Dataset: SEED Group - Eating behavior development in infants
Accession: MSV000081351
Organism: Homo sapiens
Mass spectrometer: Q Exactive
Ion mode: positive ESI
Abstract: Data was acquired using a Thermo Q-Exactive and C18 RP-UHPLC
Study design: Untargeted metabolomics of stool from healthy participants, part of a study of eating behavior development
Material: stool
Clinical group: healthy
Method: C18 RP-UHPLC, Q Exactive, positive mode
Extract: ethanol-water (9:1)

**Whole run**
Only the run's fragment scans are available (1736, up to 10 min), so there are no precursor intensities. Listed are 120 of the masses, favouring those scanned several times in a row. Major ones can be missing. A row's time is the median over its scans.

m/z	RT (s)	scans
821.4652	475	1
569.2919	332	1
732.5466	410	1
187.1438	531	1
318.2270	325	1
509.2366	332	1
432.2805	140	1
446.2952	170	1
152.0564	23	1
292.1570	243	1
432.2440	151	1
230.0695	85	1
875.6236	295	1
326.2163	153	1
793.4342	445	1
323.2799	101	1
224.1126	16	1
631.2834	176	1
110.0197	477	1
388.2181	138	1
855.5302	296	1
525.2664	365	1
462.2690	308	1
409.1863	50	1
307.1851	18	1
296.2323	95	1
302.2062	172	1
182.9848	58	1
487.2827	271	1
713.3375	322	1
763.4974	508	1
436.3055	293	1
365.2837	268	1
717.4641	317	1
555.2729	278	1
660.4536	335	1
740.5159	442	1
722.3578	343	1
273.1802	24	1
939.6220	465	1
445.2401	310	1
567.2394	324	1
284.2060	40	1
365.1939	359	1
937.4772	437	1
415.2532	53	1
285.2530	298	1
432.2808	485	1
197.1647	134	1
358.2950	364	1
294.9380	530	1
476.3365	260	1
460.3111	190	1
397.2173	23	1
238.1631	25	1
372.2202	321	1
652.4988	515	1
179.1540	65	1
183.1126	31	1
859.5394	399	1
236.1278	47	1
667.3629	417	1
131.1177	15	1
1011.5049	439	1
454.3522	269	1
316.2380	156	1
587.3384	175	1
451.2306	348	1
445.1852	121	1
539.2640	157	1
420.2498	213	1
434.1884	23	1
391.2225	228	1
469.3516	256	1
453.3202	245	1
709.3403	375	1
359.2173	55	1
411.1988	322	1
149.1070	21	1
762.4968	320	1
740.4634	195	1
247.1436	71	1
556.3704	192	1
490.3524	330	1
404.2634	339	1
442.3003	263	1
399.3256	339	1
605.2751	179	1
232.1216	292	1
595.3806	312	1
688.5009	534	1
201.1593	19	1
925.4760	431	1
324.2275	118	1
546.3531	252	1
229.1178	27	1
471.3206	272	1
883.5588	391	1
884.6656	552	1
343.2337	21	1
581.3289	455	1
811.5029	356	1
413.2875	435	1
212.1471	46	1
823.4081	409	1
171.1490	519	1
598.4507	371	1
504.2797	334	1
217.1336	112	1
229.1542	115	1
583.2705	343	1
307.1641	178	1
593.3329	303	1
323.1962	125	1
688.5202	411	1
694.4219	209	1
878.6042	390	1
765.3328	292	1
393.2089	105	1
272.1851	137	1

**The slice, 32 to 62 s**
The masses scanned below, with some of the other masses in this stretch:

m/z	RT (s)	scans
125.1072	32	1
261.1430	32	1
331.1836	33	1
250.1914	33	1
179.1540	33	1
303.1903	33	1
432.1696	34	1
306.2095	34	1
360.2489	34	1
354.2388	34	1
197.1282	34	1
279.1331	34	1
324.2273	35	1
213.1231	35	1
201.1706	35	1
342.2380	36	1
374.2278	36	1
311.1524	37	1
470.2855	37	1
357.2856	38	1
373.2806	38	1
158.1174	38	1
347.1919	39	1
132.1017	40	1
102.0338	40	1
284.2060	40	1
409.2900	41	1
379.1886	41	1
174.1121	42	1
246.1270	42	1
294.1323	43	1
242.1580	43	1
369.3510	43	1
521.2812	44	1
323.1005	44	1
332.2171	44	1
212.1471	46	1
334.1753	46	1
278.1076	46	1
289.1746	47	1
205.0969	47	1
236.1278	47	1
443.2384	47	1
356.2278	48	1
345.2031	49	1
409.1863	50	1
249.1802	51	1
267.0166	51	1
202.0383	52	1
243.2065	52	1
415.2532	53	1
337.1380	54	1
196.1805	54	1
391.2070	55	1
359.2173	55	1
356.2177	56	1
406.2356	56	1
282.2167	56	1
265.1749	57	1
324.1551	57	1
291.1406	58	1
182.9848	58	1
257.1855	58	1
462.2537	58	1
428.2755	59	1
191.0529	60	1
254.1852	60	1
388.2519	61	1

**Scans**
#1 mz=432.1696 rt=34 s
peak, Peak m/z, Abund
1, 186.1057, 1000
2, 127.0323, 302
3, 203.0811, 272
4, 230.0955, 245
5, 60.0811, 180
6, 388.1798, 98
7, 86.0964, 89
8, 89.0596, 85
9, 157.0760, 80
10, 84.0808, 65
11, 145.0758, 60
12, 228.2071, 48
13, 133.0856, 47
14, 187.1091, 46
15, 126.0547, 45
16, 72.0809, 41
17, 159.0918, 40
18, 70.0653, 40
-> Tentative formulas, best first: C20H26N5O4S+, score 0.63. The first would be C20H25N5O4S as [M+H]+. Assuming C20H26N5O4S+: assigned ions: 388.1798 C19H26N5O2S+, 203.0811 C11H11N2O2+, 186.1057 C8H16N3S+, 159.0918 C10H11N2+, 157.0760 C10H9N2+, 145.0758 C9H9N2+, 127.0323 C5H7N2S+, 126.0547 C6H8NO2+, 86.0964 C5H12N+, 84.0808 C5H10N+, 72.0809 C4H10N+, 60.0811 C3H10N+.

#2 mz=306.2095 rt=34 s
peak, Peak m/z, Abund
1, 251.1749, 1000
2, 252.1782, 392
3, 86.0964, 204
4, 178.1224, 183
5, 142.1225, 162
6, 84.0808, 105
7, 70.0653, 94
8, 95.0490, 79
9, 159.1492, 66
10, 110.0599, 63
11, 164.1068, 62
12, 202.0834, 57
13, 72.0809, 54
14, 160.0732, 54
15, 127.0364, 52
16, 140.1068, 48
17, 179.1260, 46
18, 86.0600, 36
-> Small ions: 142.1225 C8H16NO+, 95.0490 C6H7O+, 86.0964 C5H12N+, 84.0808 C5H10N+, 72.0809 C4H10N+, 70.0653 C4H8N+.

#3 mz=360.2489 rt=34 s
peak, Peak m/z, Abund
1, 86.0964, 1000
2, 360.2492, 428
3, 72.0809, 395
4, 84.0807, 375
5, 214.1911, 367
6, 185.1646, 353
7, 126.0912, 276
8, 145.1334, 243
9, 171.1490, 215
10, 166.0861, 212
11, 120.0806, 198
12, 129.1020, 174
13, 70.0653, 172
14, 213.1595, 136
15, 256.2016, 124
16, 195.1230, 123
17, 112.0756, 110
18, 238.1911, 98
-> Tentative composition C17H34N3O5+.
Peak formulas, by exact mass:
  m/z 70.0653 C4H8N+
  m/z 72.0809 C4H10N+
  m/z 84.0807 C5H10N+
  m/z 86.0964 C5H12N+
  m/z 112.0756 C6H10NO+
  m/z 120.0806 C8H10N+
  m/z 126.0912 C7H12NO+
  m/z 129.1020 C6H13N2O+
  m/z 145.1334 C7H17N2O+
  m/z 166.0861 C9H12NO2+
  m/z 171.1490 C9H19N2O+
  m/z 185.1646 C10H21N2O+
  m/z 195.1230 C8H19O5+
  m/z 213.1595 C11H21N2O2+
  m/z 214.1911 C11H24N3O+
  m/z 238.1911 C13H24N3O+
  m/z 256.2016 C13H26N3O2+
  m/z 360.2492 precursor

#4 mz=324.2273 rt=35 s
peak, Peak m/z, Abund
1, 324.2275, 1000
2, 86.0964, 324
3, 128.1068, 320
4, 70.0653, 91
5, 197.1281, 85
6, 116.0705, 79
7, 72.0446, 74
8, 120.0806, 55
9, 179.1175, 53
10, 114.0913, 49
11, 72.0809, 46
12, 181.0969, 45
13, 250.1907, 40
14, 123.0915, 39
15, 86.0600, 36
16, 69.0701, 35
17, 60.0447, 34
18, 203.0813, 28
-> Tentative composition C17H30N3O3+. This ion alone may not settle the call.
Peak formulas, by exact mass:
  m/z 60.0447 C2H6NO+
  m/z 69.0701 C5H9+
  m/z 70.0653 C4H8N+
  m/z 72.0446 C3H6NO+
  m/z 72.0809 C4H10N+
  m/z 86.0600 C4H8NO+
  m/z 86.0964 C5H12N+
  m/z 114.0913 C6H12NO+
  m/z 116.0705 C5H10NO2+
  m/z 120.0806 C8H10N+
  m/z 123.0915 C7H11N2+
  m/z 128.1068 C7H14NO+
  m/z 179.1175 C10H15N2O+
  m/z 181.0969 C9H13N2O2+
  m/z 197.1281 C10H17N2O2+
  m/z 250.1907 C14H24N3O+ loss of C3H6O2
  m/z 324.2275 precursor

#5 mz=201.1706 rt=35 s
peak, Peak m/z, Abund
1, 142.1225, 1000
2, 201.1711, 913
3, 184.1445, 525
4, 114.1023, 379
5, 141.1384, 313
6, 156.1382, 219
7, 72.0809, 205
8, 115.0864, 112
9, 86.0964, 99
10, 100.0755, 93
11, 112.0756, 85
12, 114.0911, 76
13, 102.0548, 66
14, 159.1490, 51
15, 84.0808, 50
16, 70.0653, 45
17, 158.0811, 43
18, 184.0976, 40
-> Likely formula C9H20N4O ([M+H]+, ion C9H21N4O+).
Peak formulas, by exact mass:
  m/z 70.0653 C4H8N+
  m/z 72.0809 C4H10N+
  m/z 84.0808 C5H10N+
  m/z 86.0964 C5H12N+
  m/z 100.0755 C5H10NO+
  m/z 112.0756 C6H10NO+ loss of C3H11N3
  m/z 114.0911 C6H12NO+ loss of C3H9N3
  m/z 114.1023 C5H12N3+ loss of C4H9NO
  m/z 115.0864 C5H11N2O+ loss of C4H10N2
  m/z 141.1384 C8H17N2+ loss of CH4N2O
  m/z 142.1225 C8H16NO+ loss of CH5N3
  m/z 159.1490 C8H19N2O+ loss of CH2N2
  m/z 184.1445 C9H18N3O+ loss of NH3
  m/z 201.1711 precursor
Structure candidates for C9H20N4O [M+H]+, most likely first:
  N-[4-(diaminomethylideneamino)butyl]butanamide, CCCC(=O)NCCCCNC(=N)N 20%
  none of these 80%

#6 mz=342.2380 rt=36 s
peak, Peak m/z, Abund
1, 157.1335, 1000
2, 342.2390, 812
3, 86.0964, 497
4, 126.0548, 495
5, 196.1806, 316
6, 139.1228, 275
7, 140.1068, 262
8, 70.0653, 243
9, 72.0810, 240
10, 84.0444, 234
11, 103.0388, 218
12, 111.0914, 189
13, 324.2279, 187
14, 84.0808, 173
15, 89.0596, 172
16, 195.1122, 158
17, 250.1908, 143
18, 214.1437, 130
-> Likely formula C17H31N3O4 ([M+H]+, ion C17H32N3O4+).
Peak formulas, by exact mass:
  m/z 70.0653 C4H8N+
  m/z 72.0810 C4H10N+
  m/z 84.0444 C4H6NO+
  m/z 84.0808 C5H10N+
  m/z 86.0964 C5H12N+
  m/z 103.0388 C4H7O3+
  m/z 111.0914 C6H11N2+
  m/z 126.0548 C6H8NO2+
  m/z 139.1228 C8H15N2+
  m/z 140.1068 C8H14NO+
  m/z 157.1335 C8H17N2O+
  m/z 195.1122 C10H15N2O2+
  m/z 196.1806 C11H22N3+
  m/z 214.1437 C11H20NO3+
  m/z 250.1908 C14H24N3O+ loss of C3H8O3
  m/z 324.2279 C17H30N3O3+ loss of H2O
  m/z 342.2390 precursor

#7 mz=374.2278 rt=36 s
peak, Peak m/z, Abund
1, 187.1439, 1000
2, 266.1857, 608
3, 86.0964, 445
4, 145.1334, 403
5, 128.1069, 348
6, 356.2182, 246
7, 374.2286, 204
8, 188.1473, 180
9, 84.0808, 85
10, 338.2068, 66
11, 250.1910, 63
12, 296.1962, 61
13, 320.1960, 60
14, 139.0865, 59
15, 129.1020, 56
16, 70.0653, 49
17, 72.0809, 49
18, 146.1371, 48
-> The ion is C17H32N3O6+.
Peak formulas, by exact mass:
  m/z 70.0653 C4H8N+
  m/z 72.0809 C4H10N+
  m/z 84.0808 C5H10N+
  m/z 86.0964 C5H12N+
  m/z 128.1069 C7H14NO+
  m/z 129.1020 C6H13N2O+
  m/z 139.0865 C7H11N2O+
  m/z 145.1334 C7H17N2O+
  m/z 187.1439 C9H19N2O2+
  m/z 250.1910 C14H24N3O+
  m/z 266.1857 C14H24N3O2+
  m/z 296.1962 C15H26N3O3+ loss of C2H6O3
  m/z 320.1960 C17H26N3O3+ loss of 3 H2O
  m/z 338.2068 C17H28N3O4+ loss of 2 H2O
  m/z 356.2182 C17H30N3O5+ loss of H2O
  m/z 374.2286 precursor

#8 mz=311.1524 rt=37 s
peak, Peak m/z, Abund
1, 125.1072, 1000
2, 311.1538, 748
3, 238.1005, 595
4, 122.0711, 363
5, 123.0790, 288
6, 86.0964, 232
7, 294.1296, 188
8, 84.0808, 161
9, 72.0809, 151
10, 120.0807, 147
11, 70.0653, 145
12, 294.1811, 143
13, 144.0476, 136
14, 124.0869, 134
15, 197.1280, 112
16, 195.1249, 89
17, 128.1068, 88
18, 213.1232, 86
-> Small ions: 128.1068 C7H14NO+, 125.1072 C7H13N2+, 124.0869 C6H10N3+, 122.0711 C6H8N3+, 120.0807 C8H10N+, 86.0964 C5H12N+, 84.0808 C5H10N+, 72.0809 C4H10N+, 70.0653 C4H8N+. Tentative formulas, best first: C14H23N4O2S+, score 0.42.

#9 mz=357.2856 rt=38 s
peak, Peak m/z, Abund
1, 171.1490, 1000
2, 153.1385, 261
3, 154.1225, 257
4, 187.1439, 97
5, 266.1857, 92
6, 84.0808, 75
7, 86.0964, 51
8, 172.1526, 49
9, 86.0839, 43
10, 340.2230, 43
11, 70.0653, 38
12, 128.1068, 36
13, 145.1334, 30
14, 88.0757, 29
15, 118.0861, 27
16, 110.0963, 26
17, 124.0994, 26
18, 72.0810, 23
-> Small ions: 171.1490 C9H19N2O+, 154.1225 C9H16NO+, 153.1385 C9H17N2+, 86.0964 C5H12N+, 84.0808 C5H10N+. Tentative formulas, best first: C18H37N4O3+, score 0.28.

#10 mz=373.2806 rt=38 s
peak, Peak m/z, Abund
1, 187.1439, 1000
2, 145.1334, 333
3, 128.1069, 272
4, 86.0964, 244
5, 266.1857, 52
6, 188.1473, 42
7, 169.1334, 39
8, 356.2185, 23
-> The ion is C18H37N4O4+.
Peak formulas, by exact mass:
  m/z 86.0964 C5H12N+
  m/z 128.1069 C7H14NO+
  m/z 145.1334 C7H17N2O+
  m/z 187.1439 C9H19N2O2+

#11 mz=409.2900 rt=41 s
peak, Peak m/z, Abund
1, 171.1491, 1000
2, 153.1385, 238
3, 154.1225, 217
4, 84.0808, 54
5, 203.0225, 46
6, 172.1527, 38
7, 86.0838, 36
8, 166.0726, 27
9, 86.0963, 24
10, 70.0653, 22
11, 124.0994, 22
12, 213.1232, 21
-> Small ions: 171.1491 C9H19N2O+, 154.1225 C9H16NO+, 153.1385 C9H17N2+, 84.0808 C5H10N+. Tentative formulas, best first: C19H41N2O7+, score 0.16.

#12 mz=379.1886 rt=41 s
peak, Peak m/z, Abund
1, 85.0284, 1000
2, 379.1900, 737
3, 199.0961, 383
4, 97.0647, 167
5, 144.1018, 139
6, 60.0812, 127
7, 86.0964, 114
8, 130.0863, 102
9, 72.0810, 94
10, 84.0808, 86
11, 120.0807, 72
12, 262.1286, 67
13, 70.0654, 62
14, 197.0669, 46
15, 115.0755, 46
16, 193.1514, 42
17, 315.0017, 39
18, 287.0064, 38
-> Small ions: 144.1018 C7H14NO2+, 130.0863 C6H12NO2+, 120.0807 C8H10N+, 97.0647 C6H9O+, 86.0964 C5H12N+, 85.0284 C4H5O2+, 84.0808 C5H10N+, 72.0810 C4H10N+, 70.0654 C4H8N+, 60.0812 C3H10N+. Tentative formulas, best first: C16H31N2O6S+, score 0.09.

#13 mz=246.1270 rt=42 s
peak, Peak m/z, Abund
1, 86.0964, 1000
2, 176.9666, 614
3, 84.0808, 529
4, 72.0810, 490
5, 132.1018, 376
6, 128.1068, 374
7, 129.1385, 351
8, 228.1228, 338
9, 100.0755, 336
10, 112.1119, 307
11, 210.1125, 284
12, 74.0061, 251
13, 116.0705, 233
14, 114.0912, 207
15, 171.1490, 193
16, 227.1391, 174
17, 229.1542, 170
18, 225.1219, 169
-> Small ions: 171.1490 C9H19N2O+, 132.1018 C6H14NO2+, 129.1385 C7H17N2+, 128.1068 C7H14NO+, 116.0705 C5H10NO2+, 114.0912 C6H12NO+, 112.1119 C7H14N+, 100.0755 C5H10NO+, 86.0964 C5H12N+, 84.0808 C5H10N+, 72.0810 C4H10N+.

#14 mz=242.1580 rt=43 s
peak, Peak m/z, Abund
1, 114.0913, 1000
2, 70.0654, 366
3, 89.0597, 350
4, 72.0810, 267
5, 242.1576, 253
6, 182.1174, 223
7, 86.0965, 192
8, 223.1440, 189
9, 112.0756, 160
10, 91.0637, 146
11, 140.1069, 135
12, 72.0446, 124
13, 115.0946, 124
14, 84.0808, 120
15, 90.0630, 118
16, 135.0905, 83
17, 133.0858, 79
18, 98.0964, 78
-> Small ions: 140.1069 C8H14NO+, 114.0913 C6H12NO+, 112.0756 C6H10NO+, 98.0964 C6H12N+, 86.0965 C5H12N+, 84.0808 C5H10N+, 72.0810 C4H10N+, 72.0446 C3H6NO+, 70.0654 C4H8N+.

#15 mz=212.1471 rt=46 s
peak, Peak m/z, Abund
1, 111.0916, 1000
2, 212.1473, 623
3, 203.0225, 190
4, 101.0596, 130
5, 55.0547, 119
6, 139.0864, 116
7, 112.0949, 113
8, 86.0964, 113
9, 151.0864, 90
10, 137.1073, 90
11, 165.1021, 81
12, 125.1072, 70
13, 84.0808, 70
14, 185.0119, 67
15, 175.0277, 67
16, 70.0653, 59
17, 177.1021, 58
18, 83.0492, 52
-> Tentative composition C11H19N2O2+. The selected precursor is its M+1 isotope peak.

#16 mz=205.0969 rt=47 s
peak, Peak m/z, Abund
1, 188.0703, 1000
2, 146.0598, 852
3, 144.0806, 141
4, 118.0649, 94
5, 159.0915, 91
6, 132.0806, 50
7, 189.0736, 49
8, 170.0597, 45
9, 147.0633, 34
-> Level 2: Tryptophan | C11H12N2O2 | [M+H]+ | C(=O)(O)C(N)Cc1c[nH]c2ccccc12 The isomer O=C(O)CNCc1c[nH]c2ccccc12 fits about as well.
Peak formulas, by exact mass:
  m/z 118.0649 C8H8N+ loss of C3H5NO2
  m/z 132.0806 C9H10N+ loss of C2H3NO2
  m/z 144.0806 C10H10N+ loss of CH3NO2
  m/z 146.0598 C9H8NO+ loss of C2H5NO
  m/z 159.0915 C10H11N2+ loss of CH2O2
  m/z 170.0597 C11H8NO+ loss of H2O + NH3
  m/z 188.0703 C11H10NO2+ loss of NH3

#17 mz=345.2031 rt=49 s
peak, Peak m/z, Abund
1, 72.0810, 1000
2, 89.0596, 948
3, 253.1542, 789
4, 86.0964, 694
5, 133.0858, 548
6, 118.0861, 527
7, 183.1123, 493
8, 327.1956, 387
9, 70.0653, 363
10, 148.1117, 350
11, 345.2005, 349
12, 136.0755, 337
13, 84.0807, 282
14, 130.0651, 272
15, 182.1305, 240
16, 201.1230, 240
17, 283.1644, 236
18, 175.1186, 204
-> Tentative composition C17H25N6O2+. This ion alone may not settle the call.
Peak formulas, by exact mass:
  m/z 70.0653 C4H8N+
  m/z 72.0810 C4H10N+
  m/z 84.0807 C5H10N+
  m/z 86.0964 C5H12N+
  m/z 118.0861 C5H12NO2+
  m/z 130.0651 C9H8N+
  m/z 136.0755 C8H10NO+
  m/z 148.1117 C10H14N+
  m/z 175.1186 C6H15N4O2+
  m/z 183.1123 C9H15N2O2+
  m/z 345.2005 precursor

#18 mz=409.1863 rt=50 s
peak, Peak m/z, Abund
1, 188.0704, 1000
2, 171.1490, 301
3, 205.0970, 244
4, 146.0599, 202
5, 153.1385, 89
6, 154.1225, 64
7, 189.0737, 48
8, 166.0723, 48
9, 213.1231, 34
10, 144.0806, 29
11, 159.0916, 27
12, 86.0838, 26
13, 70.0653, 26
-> Comes out with scan 16, and together they fit one molecule, C11H12N2O2, as [M+H]+ there and [2M+H]+ here. That would make the ion C22H25N4O4+.
Peak formulas, by exact mass:
  m/z 146.0599 C9H8NO+
  m/z 153.1385 C9H17N2+
  m/z 154.1225 C9H16NO+
  m/z 188.0704 C11H10NO2+
  m/z 205.0970 C11H13N2O2+

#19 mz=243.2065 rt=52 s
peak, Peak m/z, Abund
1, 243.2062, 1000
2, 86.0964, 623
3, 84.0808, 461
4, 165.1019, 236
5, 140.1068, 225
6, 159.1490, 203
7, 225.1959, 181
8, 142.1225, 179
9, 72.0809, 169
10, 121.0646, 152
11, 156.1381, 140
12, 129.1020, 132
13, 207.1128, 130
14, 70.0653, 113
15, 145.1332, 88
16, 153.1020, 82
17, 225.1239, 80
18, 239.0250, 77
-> Tentative composition C13H27N2O2+.
Peak formulas, by exact mass:
  m/z 70.0653 C4H8N+
  m/z 72.0809 C4H10N+
  m/z 84.0808 C5H10N+
  m/z 86.0964 C5H12N+
  m/z 121.0646 C8H9O+
  m/z 129.1020 C6H13N2O+
  m/z 140.1068 C8H14NO+
  m/z 142.1225 C8H16NO+
  m/z 145.1332 C7H17N2O+ loss of C6H10O
  m/z 156.1381 C9H18NO+ loss of C4H9NO
  m/z 159.1490 C8H19N2O+ loss of C5H8O
  m/z 225.1959 C13H25N2O+ loss of H2O
  m/z 243.2062 precursor

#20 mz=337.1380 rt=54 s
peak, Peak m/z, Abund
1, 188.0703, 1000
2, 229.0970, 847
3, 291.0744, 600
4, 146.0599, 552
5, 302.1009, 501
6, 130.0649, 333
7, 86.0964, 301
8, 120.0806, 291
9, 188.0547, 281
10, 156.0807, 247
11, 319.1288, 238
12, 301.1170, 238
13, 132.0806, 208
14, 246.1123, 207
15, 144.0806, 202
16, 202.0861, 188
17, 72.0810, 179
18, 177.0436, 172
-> Likely formula C16H20N2O6 ([M+H]+, ion C16H21N2O6+).
Peak formulas, by exact mass:
  m/z 72.0810 C4H10N+
  m/z 86.0964 C5H12N+
  m/z 120.0806 C8H10N+
  m/z 130.0649 C9H8N+
  m/z 132.0806 C9H10N+
  m/z 144.0806 C10H10N+
  m/z 146.0599 C9H8NO+
  m/z 156.0807 C11H10N+
  m/z 188.0547 C7H10NO5+
  m/z 188.0703 C11H10NO2+
  m/z 202.0861 C12H12NO2+
  m/z 229.0970 C13H13N2O2+
  m/z 246.1123 C14H16NO3+ loss of C2H5NO3
  m/z 291.0744 C14H13NO6+•
  m/z 301.1170 C16H17N2O4+ loss of 2 H2O
  m/z 319.1288 C16H19N2O5+ loss of H2O

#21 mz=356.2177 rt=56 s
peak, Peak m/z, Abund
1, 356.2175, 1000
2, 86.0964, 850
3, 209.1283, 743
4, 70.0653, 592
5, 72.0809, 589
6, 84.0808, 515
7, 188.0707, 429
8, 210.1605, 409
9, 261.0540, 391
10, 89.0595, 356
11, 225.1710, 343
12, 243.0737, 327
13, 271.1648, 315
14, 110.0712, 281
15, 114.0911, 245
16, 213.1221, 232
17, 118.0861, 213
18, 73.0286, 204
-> Tentative composition C17H30N3O5+.
Peak formulas, by exact mass:
  m/z 70.0653 C4H8N+
  m/z 72.0809 C4H10N+
  m/z 73.0286 C3H5O2+
  m/z 84.0808 C5H10N+
  m/z 86.0964 C5H12N+
  m/z 110.0712 C5H8N3+
  m/z 114.0911 C6H12NO+
  m/z 118.0861 C5H12NO2+
  m/z 188.0707 C11H10NO2+
  m/z 209.1283 C11H17N2O2+
  m/z 210.1605 C11H20N3O+
  m/z 271.1648 C13H23N2O4+ loss of C4H7NO
  m/z 356.2175 precursor

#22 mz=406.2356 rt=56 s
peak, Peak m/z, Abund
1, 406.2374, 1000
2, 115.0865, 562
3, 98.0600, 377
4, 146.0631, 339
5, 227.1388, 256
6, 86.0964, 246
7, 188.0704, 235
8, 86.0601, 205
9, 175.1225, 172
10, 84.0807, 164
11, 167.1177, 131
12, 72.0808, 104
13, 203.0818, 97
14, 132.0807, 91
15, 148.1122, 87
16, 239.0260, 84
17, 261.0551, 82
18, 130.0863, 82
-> Small ions: 167.1177 C9H15N2O+, 148.1122 C10H14N+, 132.0807 C9H10N+, 130.0863 C6H12NO2+, 115.0865 C5H11N2O+, 98.0600 C5H8NO+, 86.0964 C5H12N+, 86.0601 C4H8NO+, 84.0807 C5H10N+, 72.0808 C4H10N+.

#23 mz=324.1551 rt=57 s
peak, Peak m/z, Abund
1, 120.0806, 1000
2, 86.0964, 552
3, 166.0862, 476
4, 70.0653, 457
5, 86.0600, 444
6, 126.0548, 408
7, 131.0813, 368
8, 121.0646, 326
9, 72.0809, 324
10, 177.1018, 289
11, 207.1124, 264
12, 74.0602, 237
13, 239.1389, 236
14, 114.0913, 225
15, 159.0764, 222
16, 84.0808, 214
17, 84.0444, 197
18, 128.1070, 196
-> Likely formula C15H21N3O5 ([M+H]+, ion C15H22N3O5+).
Peak formulas, by exact mass:
  m/z 70.0653 C4H8N+
  m/z 72.0809 C4H10N+
  m/z 74.0602 C3H8NO+
  m/z 84.0444 C4H6NO+
  m/z 84.0808 C5H10N+
  m/z 86.0600 C4H8NO+
  m/z 86.0964 C5H12N+
  m/z 114.0913 C6H12NO+
  m/z 120.0806 C8H10N+
  m/z 121.0646 C8H9O+
  m/z 126.0548 C6H8NO2+
  m/z 128.1070 C7H14NO+
  m/z 131.0813 C5H11N2O2+
  m/z 159.0764 C6H11N2O3+
  m/z 166.0862 C9H12NO2+
  m/z 177.1018 C10H13N2O+
  m/z 207.1124 C11H15N2O2+
  m/z 239.1389 C12H19N2O3+ loss of C3H3NO2
Structure candidates for C15H21N3O5 [M+H]+, most likely first:
  Gly-Thr-Phe, CC(O)C(NC(=O)CN)C(=O)NC(Cc1ccccc1)C(=O)O 8%
  Ser-Ala-Phe, CC(NC(=O)C(N)CO)C(=O)NC(Cc1ccccc1)C(=O)O 8%
  Ala-Ser-Phe, CC(N)C(=O)NC(CO)C(=O)NC(Cc1ccccc1)C(=O)O 5%
  Thr-Gly-Phe, CC(O)C(N)C(=O)NCC(=O)NC(Cc1ccccc1)C(=O)O 3%
  none of these 76%

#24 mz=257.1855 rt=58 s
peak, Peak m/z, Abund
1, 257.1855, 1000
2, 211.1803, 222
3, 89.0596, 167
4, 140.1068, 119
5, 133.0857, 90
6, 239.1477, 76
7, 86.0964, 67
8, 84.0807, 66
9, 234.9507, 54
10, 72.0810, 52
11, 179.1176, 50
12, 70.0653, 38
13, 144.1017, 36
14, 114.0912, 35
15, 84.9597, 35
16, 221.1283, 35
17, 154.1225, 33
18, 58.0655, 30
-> The ion is C13H25N2O3+. This ion alone may not settle the call.
Peak formulas, by exact mass:
  m/z 58.0655 C3H8N+
  m/z 70.0653 C4H8N+
  m/z 72.0810 C4H10N+
  m/z 84.0807 C5H10N+
  m/z 86.0964 C5H12N+
  m/z 114.0912 C6H12NO+
  m/z 140.1068 C8H14NO+
  m/z 144.1017 C7H14NO2+
  m/z 154.1225 C9H16NO+
  m/z 179.1176 C10H15N2O+
  m/z 211.1803 C12H23N2O+ loss of CH2O2
  m/z 257.1855 precursor

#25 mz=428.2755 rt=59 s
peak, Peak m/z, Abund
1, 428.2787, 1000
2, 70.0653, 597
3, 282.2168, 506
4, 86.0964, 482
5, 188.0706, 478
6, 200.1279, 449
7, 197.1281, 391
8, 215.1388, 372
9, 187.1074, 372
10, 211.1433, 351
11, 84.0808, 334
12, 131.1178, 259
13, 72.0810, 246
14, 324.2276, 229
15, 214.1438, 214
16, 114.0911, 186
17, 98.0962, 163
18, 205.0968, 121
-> Tentative formulas, best first: C21H38N3O6+, score 0.78. The first would be C21H37N3O6 as [M+H]+. Assuming C21H38N3O6+: peaks explained: 324.2276 C17H30N3O3+, 282.2168 C15H28N3O2+, 215.1388 C10H19N2O3+, 214.1438 C11H20NO3+, 211.1433 C11H19N2O2+, 205.0968 C11H13N2O2+, 200.1279 C10H18NO3+, 197.1281 C10H17N2O2+, 188.0706 C11H10NO2+, 187.1074 C8H15N2O3+, 131.1178 C6H15N2O+, 114.0911 C6H12NO+, 98.0962 C6H12N+, 86.0964 C5H12N+, 84.0808 C5H10N+, 72.0810 C4H10N+, 70.0653 C4H8N+.

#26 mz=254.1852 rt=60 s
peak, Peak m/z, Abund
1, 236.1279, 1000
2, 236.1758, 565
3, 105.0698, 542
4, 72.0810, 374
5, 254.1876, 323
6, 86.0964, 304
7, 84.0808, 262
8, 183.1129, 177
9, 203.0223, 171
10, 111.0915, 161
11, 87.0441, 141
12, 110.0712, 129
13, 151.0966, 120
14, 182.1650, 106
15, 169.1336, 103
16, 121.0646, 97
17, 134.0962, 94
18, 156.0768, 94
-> Mass differences fit H2O to 236.1758. Small ions: 169.1336 C9H17N2O+, 156.0768 C6H10N3O2+, 134.0962 C9H12N+, 121.0646 C8H9O+, 111.0915 C6H11N2+, 110.0712 C5H8N3+, 105.0698 C8H9+, 87.0441 C4H7O2+, 86.0964 C5H12N+, 84.0808 C5H10N+, 72.0810 C4H10N+.

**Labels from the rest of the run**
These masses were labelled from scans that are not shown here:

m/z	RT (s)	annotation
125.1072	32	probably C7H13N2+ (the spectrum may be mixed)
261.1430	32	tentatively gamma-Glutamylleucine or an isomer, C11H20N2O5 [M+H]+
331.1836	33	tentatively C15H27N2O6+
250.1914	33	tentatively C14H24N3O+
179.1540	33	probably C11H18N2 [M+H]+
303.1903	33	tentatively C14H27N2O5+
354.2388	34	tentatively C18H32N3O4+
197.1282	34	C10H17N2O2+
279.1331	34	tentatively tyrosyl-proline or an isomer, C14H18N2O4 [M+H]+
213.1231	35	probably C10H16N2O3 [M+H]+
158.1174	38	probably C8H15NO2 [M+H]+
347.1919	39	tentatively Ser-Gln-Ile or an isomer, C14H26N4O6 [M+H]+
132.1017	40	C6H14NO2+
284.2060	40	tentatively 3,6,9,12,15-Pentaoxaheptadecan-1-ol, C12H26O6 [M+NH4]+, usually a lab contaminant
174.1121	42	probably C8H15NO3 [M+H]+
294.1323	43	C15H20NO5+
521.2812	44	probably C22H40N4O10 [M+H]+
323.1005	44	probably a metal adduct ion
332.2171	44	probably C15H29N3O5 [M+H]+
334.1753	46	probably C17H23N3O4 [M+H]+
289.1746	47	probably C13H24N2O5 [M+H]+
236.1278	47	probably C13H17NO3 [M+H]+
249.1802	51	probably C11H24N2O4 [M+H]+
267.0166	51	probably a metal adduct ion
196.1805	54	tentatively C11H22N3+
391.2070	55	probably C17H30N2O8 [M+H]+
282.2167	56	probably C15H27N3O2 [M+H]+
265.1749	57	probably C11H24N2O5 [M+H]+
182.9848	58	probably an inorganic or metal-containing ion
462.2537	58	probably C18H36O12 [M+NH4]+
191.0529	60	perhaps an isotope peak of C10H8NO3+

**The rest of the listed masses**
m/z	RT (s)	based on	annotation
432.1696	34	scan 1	unknown
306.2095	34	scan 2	unknown
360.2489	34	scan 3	tentatively C17H34N3O5+
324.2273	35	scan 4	tentatively C17H30N3O3+
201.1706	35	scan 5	probably C9H20N4O [M+H]+
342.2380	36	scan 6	probably C17H31N3O4 [M+H]+
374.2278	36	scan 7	C17H32N3O6+
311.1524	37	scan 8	unknown
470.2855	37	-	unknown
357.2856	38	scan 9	unknown
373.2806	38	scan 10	C18H37N4O4+
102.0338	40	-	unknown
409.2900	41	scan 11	unknown
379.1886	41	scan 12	unknown
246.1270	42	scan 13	unknown
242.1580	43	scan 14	unknown
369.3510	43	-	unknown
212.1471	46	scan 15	perhaps an isotope peak of C11H19N2O2+
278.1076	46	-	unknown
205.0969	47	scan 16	putatively Tryptophan or an isomer, C11H12N2O2 [M+H]+
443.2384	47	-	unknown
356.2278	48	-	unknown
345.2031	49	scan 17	tentatively C17H25N6O2+
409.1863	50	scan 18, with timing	probably [2M+H]+ of the molecule that gives 205.0969 (putatively Tryptophan or an isomer)
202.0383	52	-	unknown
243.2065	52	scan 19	tentatively C13H27N2O2+
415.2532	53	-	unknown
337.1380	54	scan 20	probably C16H20N2O6 [M+H]+
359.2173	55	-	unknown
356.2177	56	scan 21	tentatively C17H30N3O5+
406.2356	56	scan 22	unknown
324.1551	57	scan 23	probably C15H21N3O5 [M+H]+
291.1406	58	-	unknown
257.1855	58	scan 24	probably C13H25N2O3+
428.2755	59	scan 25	unknown
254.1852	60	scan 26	unknown
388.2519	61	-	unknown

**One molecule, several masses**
- At 47 s, 2 masses probably come from one molecule, putatively Tryptophan or an isomer (C11H12N2O2): 205.0969 [M+H]+ and 409.1863 [2M+H]+.